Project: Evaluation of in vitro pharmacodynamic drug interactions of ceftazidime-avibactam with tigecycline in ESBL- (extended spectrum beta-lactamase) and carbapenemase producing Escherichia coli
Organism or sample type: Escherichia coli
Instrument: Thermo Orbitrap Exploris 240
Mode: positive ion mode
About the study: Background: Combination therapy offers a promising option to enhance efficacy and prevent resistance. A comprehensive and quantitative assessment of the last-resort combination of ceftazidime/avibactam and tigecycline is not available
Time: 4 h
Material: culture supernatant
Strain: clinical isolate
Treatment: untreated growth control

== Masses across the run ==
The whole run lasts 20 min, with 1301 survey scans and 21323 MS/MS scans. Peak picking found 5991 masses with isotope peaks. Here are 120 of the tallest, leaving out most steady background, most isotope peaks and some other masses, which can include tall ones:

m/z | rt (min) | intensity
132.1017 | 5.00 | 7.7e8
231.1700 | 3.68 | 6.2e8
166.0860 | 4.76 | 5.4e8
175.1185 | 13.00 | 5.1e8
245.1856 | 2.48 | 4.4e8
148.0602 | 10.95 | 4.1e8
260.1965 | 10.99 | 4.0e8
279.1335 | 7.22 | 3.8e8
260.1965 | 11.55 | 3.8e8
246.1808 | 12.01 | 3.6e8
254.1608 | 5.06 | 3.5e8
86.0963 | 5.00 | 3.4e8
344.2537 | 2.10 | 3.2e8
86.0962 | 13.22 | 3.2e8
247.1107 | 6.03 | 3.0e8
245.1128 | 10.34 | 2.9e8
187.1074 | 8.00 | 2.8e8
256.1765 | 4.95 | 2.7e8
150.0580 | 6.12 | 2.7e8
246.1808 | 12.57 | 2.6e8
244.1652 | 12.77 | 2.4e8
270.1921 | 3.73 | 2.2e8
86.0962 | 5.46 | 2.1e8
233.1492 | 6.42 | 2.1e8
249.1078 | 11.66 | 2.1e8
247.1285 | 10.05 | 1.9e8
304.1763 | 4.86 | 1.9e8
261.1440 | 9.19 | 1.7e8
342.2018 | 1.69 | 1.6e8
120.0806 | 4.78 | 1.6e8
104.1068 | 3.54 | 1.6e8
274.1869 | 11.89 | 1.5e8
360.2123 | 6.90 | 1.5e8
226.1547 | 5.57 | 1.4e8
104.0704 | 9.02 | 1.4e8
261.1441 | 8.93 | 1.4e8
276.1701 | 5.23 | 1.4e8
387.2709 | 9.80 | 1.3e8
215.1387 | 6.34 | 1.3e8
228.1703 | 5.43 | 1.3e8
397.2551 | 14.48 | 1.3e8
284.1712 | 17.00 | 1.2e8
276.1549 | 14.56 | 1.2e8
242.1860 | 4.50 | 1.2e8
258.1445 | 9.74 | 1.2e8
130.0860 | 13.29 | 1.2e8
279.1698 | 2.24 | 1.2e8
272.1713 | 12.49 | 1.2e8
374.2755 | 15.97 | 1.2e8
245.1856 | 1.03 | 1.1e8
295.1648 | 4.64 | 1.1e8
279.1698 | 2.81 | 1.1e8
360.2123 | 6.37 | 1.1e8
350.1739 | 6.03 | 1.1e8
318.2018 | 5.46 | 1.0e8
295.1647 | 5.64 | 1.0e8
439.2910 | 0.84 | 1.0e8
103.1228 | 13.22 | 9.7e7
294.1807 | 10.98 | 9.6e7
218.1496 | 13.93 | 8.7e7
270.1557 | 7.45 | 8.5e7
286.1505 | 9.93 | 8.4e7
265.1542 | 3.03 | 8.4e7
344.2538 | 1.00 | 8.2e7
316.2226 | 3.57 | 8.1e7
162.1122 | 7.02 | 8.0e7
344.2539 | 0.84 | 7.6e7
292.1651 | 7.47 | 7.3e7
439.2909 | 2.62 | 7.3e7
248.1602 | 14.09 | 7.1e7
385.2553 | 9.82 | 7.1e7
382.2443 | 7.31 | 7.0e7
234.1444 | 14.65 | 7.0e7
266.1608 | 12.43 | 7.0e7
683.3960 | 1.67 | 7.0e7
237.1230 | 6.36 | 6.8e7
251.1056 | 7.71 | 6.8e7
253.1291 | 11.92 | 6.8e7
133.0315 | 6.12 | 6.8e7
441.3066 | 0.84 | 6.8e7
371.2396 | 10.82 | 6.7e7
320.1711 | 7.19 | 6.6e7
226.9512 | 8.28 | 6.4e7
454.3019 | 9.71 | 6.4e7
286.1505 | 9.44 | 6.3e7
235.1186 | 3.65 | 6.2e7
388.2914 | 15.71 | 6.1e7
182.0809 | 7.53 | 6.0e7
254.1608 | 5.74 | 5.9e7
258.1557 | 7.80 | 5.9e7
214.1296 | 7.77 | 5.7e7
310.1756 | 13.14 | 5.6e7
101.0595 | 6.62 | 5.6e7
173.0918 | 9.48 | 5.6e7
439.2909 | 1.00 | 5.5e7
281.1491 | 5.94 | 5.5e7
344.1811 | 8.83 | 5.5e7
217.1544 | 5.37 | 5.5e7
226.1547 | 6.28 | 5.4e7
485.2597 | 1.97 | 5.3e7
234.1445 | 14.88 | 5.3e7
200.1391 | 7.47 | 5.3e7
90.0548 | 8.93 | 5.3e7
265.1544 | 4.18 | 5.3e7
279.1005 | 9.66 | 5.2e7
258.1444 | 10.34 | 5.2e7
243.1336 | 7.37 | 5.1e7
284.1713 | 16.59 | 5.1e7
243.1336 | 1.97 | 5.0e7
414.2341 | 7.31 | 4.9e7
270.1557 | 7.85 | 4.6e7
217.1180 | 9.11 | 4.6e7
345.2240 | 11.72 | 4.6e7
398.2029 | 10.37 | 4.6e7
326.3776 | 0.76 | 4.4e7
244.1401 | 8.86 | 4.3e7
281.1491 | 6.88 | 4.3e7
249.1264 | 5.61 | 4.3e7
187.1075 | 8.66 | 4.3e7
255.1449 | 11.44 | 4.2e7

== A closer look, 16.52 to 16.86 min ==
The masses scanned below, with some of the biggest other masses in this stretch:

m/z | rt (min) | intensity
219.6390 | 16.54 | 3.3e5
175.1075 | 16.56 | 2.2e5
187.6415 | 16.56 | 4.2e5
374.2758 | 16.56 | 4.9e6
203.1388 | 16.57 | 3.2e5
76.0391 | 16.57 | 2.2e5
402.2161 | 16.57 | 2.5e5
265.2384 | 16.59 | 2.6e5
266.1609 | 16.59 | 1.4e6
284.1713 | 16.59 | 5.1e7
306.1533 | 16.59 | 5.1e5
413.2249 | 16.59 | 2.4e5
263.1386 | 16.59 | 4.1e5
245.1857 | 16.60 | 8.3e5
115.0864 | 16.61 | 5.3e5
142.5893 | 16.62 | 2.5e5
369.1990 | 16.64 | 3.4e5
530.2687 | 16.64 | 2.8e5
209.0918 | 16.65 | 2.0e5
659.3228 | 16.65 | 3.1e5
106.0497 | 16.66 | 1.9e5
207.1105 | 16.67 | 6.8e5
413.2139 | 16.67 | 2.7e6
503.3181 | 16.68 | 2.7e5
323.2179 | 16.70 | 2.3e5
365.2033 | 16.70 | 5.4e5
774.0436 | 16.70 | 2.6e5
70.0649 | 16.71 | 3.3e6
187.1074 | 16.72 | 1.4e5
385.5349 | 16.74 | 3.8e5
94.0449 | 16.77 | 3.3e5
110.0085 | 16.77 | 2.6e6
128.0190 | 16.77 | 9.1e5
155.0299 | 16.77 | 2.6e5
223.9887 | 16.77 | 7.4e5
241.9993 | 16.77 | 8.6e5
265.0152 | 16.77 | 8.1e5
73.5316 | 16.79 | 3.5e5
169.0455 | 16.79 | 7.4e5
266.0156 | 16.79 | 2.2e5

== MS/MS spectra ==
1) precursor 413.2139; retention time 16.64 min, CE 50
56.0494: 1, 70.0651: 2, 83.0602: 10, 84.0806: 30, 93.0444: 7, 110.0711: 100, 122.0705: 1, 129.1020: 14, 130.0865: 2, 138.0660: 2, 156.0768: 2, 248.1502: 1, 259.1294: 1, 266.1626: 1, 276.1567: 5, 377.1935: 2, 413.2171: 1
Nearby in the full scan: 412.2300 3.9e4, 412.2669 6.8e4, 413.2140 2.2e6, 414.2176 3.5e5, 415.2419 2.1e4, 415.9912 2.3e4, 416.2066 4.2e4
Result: [M+H]+ of C17H28N6O6; a weak lead is NCCCCC(NC(=O)C(N)Cc1cnc[nH]1)C(=O)NC(CCC(=O)O)C(=O)O or something close to it. Likely class: Polypeptides.
Peak assignments: 83.0602: C4H7N2+; 84.0806: C5H10N+; 93.0444: C5H5N2+; 110.0711: C5H8N3+; 129.1020: C6H13N2O+; 413.2171: C17H29N6O6+ precursor

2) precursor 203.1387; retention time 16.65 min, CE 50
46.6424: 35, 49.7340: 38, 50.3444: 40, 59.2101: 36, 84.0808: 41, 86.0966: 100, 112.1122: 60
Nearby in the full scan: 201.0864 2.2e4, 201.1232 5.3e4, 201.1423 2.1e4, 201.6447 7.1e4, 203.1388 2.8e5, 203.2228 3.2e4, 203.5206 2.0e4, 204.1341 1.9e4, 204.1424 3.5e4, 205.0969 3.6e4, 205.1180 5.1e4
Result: The ion is C9H19N2O3+.
Candidates for C9H18N2O3 [M+H]+, with the chance of each: 7% Leu-ala, CC(C)CC(N)C(=O)NC(C)C(=O)O; 3% Ala-Ile, CCC(C)C(NC(=O)C(C)N)C(=O)O; 90% not listed
Peak assignments: 84.0808: C5H10N+ (C4H9NO3 lost); 86.0966: C5H12N+ (C4H7NO3 lost); 112.1122: C7H14N+ (C2H5NO3 lost)

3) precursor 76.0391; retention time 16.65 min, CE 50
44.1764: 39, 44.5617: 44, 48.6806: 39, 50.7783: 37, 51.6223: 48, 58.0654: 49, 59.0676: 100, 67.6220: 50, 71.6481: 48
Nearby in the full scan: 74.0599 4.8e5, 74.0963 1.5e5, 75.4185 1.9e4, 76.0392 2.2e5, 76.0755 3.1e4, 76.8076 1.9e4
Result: Best ion formula, uncertain: C2H6NO2+. Some main peaks are unassigned, so the spectrum may be mixed.

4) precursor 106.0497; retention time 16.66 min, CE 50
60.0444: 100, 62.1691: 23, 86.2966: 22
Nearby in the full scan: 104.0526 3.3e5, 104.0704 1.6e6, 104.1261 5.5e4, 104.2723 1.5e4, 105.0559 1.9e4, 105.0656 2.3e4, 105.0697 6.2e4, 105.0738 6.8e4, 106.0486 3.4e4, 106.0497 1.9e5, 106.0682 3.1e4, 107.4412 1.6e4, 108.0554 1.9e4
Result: C3H8NO3+; most likely C3H7NO3 as [M+H]+. No structure assigned. This scan alone may not settle the call.
Candidates for C3H7NO3 [M+H]+, with the chance of each: 10% SERINE, NC(CO)C(=O)O; 3% 2-amino-2-hydroxypropanoic acid, CC(N)(O)C(=O)O; 3% Hydroxyalanine, CC(NO)C(=O)O; 84% not listed
Peak assignments: 60.0444: C2H6NO+ (CH2O2 lost)

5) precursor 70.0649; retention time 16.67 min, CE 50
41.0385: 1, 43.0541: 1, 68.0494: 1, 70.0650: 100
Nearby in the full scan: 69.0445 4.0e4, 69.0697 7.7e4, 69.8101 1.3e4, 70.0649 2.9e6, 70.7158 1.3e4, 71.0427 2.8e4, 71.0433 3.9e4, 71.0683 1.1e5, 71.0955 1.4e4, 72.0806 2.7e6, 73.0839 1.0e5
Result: The ion is C4H8N+.
Peak assignments: 41.0385: C3H5+ (CH3N lost); 43.0541: C3H7+ (HCN lost); 70.0650: C4H8N+ precursor

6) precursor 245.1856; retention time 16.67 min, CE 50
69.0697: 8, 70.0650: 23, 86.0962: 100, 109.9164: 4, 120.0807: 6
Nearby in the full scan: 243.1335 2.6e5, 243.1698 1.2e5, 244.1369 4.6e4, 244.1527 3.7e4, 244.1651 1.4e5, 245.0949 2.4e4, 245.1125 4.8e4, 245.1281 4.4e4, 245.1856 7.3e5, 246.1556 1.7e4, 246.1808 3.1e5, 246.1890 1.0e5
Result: [M+H]+ of C12H24N2O3; a weak lead is H-Leu-Ile-OH, CCC(C)C(NC(=O)C(N)CC(C)C)C(=O)O or something close to it.
Peak assignments: 69.0697: C5H9+ (C7H16N2O3 lost); 70.0650: C4H8N+ (C8H17NO3 lost); 86.0962: C5H12N+ (C7H13NO3 lost); 120.0807: C8H10N+

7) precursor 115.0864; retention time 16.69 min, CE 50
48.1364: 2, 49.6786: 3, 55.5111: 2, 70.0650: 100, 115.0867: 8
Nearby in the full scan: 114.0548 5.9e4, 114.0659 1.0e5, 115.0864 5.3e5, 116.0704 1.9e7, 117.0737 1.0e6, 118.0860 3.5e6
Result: C5H11N2O+; most likely C5H10N2O as [M+H]+. No structure assigned. This scan alone may not settle the call.
Candidates for C5H10N2O [M+H]+, with the chance of each: 10% prolinamide, NC(=O)C1CCCN1; 4% 3-aminopiperidin-2-one, NC1CCCNC1=O; 86% not listed
Peak assignments: 70.0650: C4H8N+ (CH3NO lost); 115.0867: C5H11N2O+ precursor

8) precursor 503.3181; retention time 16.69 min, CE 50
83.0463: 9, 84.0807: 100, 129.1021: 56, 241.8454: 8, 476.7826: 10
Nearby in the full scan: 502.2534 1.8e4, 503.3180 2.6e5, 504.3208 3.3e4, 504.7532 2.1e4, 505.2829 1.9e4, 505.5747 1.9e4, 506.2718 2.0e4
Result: Fragments with one fitting formula: 129.1021 C6H13N2O+, 84.0807 C5H10N+. Often a marker: 84.0807 (lysine or pipecolate immonium); isomers are possible.

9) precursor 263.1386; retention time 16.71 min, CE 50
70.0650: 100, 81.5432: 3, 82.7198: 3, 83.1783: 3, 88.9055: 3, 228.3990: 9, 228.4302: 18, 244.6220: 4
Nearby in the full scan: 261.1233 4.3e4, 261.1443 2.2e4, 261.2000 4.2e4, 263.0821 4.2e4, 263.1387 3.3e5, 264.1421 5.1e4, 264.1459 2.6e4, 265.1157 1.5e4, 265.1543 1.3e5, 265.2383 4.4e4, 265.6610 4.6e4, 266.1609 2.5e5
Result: C14H19N2O3+; most likely C14H18N2O3 as [M+H]+. No structure assigned. This scan alone may not settle the call.
Candidates for C14H18N2O3 [M+H]+, with the chance of each: 29% Prolylyphenylalanine, O=C(O)C(Cc1ccccc1)NC(=O)C1CCCN1; 71% not listed
Peak assignments: 70.0650: C4H8N+ (C10H11NO3 lost)

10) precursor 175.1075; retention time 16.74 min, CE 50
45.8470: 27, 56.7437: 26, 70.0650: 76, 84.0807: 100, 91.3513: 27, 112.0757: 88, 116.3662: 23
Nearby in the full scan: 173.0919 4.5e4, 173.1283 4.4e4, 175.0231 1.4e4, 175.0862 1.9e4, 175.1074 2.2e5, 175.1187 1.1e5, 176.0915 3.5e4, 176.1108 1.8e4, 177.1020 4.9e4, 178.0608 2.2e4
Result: The ion is C7H15N2O3+. Likely class: Carboxylic acids and derivatives.
Candidates for C7H14N2O3 [M+H]+, with the chance of each: 20% N-epsilon-Formyl-L-lysine, NC(CCCCNC=O)C(=O)O; 80% not listed
Peak assignments: 70.0650: C4H8N+ (C3H7NO3 lost); 84.0807: C5H10N+ (C2H5NO3 lost); 112.0757: C6H10NO+ (CH5NO2 lost)

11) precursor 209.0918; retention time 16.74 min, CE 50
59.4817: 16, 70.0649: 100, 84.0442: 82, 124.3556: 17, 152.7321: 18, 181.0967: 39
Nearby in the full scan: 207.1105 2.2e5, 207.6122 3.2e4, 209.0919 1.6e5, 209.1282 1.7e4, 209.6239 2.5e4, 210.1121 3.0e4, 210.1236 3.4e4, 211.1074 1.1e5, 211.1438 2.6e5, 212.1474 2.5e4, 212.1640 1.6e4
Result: The ion is C10H13N2O3+. Likely class: Carboxylic acids and derivatives.
Candidates, with the chance of each: 21% 1,7-diazatricyclo[7.3.0.03,7]dodecane-2,6,8-trione, O=C1C2CCC(=O)N2C(=O)C2CCCN12 as [M+H]+; 10% Cyclo(Pro-Glu), O=C(O)CCC1NC(=O)C2CCCN2C1=O as [M+H-H2O]+; 6% PyroGlu-Pro, O=C1CCC(C(=O)N2CCCC2C(=O)O)N1 as [M+H-H2O]+; 63% not listed
Peak assignments: 70.0649: C4H8N+ (C6H5NO3 lost); 84.0442: C4H6NO+ (C6H7NO2 lost); 181.0967: C9H13N2O2+ (CO lost)

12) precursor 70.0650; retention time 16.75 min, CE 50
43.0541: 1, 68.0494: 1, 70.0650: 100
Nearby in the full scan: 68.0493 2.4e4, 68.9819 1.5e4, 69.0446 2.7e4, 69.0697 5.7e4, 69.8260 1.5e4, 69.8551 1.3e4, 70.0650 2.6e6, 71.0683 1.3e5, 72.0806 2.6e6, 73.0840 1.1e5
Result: The ion is C4H8N+.
Peak assignments: 43.0541: C3H7+ (HCN lost); 70.0650: C4H8N+ precursor

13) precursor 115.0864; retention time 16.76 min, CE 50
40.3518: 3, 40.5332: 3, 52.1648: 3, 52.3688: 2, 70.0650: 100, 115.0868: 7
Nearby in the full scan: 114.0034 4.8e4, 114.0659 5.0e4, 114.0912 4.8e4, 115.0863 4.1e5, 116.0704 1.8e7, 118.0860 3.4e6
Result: The ion is C5H11N2O+. This scan alone may not settle the call.
Peak assignments: 70.0650: C4H8N+ (CH3NO lost); 115.0868: C5H11N2O+ precursor

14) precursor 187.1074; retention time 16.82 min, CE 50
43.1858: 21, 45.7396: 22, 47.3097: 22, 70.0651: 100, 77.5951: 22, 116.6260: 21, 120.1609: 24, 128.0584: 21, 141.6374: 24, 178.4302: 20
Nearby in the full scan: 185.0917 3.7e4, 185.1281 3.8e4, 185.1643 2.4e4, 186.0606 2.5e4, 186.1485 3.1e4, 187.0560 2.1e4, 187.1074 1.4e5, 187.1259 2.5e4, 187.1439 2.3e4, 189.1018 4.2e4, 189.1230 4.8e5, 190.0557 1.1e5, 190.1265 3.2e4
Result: C8H15N2O3+; most likely C8H14N2O3 as [M+H]+. No structure assigned. Some main peaks are unassigned, so the spectrum may be mixed.

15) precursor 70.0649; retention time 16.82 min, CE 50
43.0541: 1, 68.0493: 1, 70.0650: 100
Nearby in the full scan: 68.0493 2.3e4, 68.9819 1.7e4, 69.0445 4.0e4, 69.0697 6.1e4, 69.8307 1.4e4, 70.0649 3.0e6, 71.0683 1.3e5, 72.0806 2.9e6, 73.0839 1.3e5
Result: The ion is C4H8N+.
Peak assignments: 43.0541: C3H7+ (HCN lost); 70.0650: C4H8N+ precursor

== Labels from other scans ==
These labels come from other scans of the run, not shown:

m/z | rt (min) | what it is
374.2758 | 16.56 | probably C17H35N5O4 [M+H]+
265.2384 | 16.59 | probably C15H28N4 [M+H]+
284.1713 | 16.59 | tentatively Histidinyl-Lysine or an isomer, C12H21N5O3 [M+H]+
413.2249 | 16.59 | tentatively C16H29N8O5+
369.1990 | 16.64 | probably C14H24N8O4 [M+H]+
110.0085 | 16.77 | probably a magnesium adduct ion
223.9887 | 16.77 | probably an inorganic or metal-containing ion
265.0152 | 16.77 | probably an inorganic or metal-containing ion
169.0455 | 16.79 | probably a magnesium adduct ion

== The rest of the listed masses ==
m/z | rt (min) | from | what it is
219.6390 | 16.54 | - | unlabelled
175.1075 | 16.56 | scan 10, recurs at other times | C7H15N2O3+ (perhaps background, or a peak's tail)
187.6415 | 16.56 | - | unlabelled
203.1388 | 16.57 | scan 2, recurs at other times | C9H19N2O3+ (perhaps background, or a peak's tail)
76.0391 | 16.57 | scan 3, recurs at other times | tentatively C2H6NO2+ (the spectrum may be mixed) (perhaps background, or a peak's tail)
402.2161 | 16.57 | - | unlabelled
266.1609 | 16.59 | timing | probably [M+H-H2O]+ of the molecule that gives 284.1713 (tentatively Histidinyl-Lysine or an isomer)
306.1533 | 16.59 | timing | probably [M+Na]+ of the molecule that gives 284.1713 (tentatively Histidinyl-Lysine or an isomer)
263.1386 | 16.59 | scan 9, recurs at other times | probably C14H18N2O3 [M+H]+ (perhaps background, or a peak's tail)
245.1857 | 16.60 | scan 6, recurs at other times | tentatively H-Leu-Ile-OH or an isomer, C12H24N2O3 [M+H]+ (perhaps background, or a peak's tail)
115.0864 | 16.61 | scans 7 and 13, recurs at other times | probably C5H10N2O [M+H]+ (perhaps background, or a peak's tail)
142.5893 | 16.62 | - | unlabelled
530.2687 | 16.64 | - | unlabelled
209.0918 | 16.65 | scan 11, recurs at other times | C10H13N2O3+ (perhaps background, or a peak's tail)
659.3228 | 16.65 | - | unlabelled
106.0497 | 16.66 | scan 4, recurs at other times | probably C3H7NO3 [M+H]+ (perhaps background, or a peak's tail)
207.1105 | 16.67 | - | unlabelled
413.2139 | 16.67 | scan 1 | tentatively NCCCCC(NC(=O)C(N)Cc1cnc[nH]1)C(=O)NC(CCC(=O)O)C(=O)O or an isomer, C17H28N6O6 [M+H]+
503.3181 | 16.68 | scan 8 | unlabelled
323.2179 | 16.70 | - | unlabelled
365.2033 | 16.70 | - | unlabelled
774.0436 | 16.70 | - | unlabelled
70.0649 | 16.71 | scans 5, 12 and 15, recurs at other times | C4H8N+ (perhaps background, or a peak's tail)
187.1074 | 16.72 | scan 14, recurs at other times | probably C8H14N2O3 [M+H]+ (the spectrum may be mixed) (perhaps background, or a peak's tail)
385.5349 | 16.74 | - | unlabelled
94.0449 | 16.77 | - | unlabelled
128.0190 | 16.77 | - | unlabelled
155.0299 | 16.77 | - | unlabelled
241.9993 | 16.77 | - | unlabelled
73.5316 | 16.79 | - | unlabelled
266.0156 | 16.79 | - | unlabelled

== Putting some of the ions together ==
- At 16.59 min, 3 masses probably come from one molecule, tentatively Histidinyl-Lysine or an isomer (C12H21N5O3): 284.1713 [M+H]+, 306.1533 [M+Na]+ and 266.1609 [M+H-H2O]+.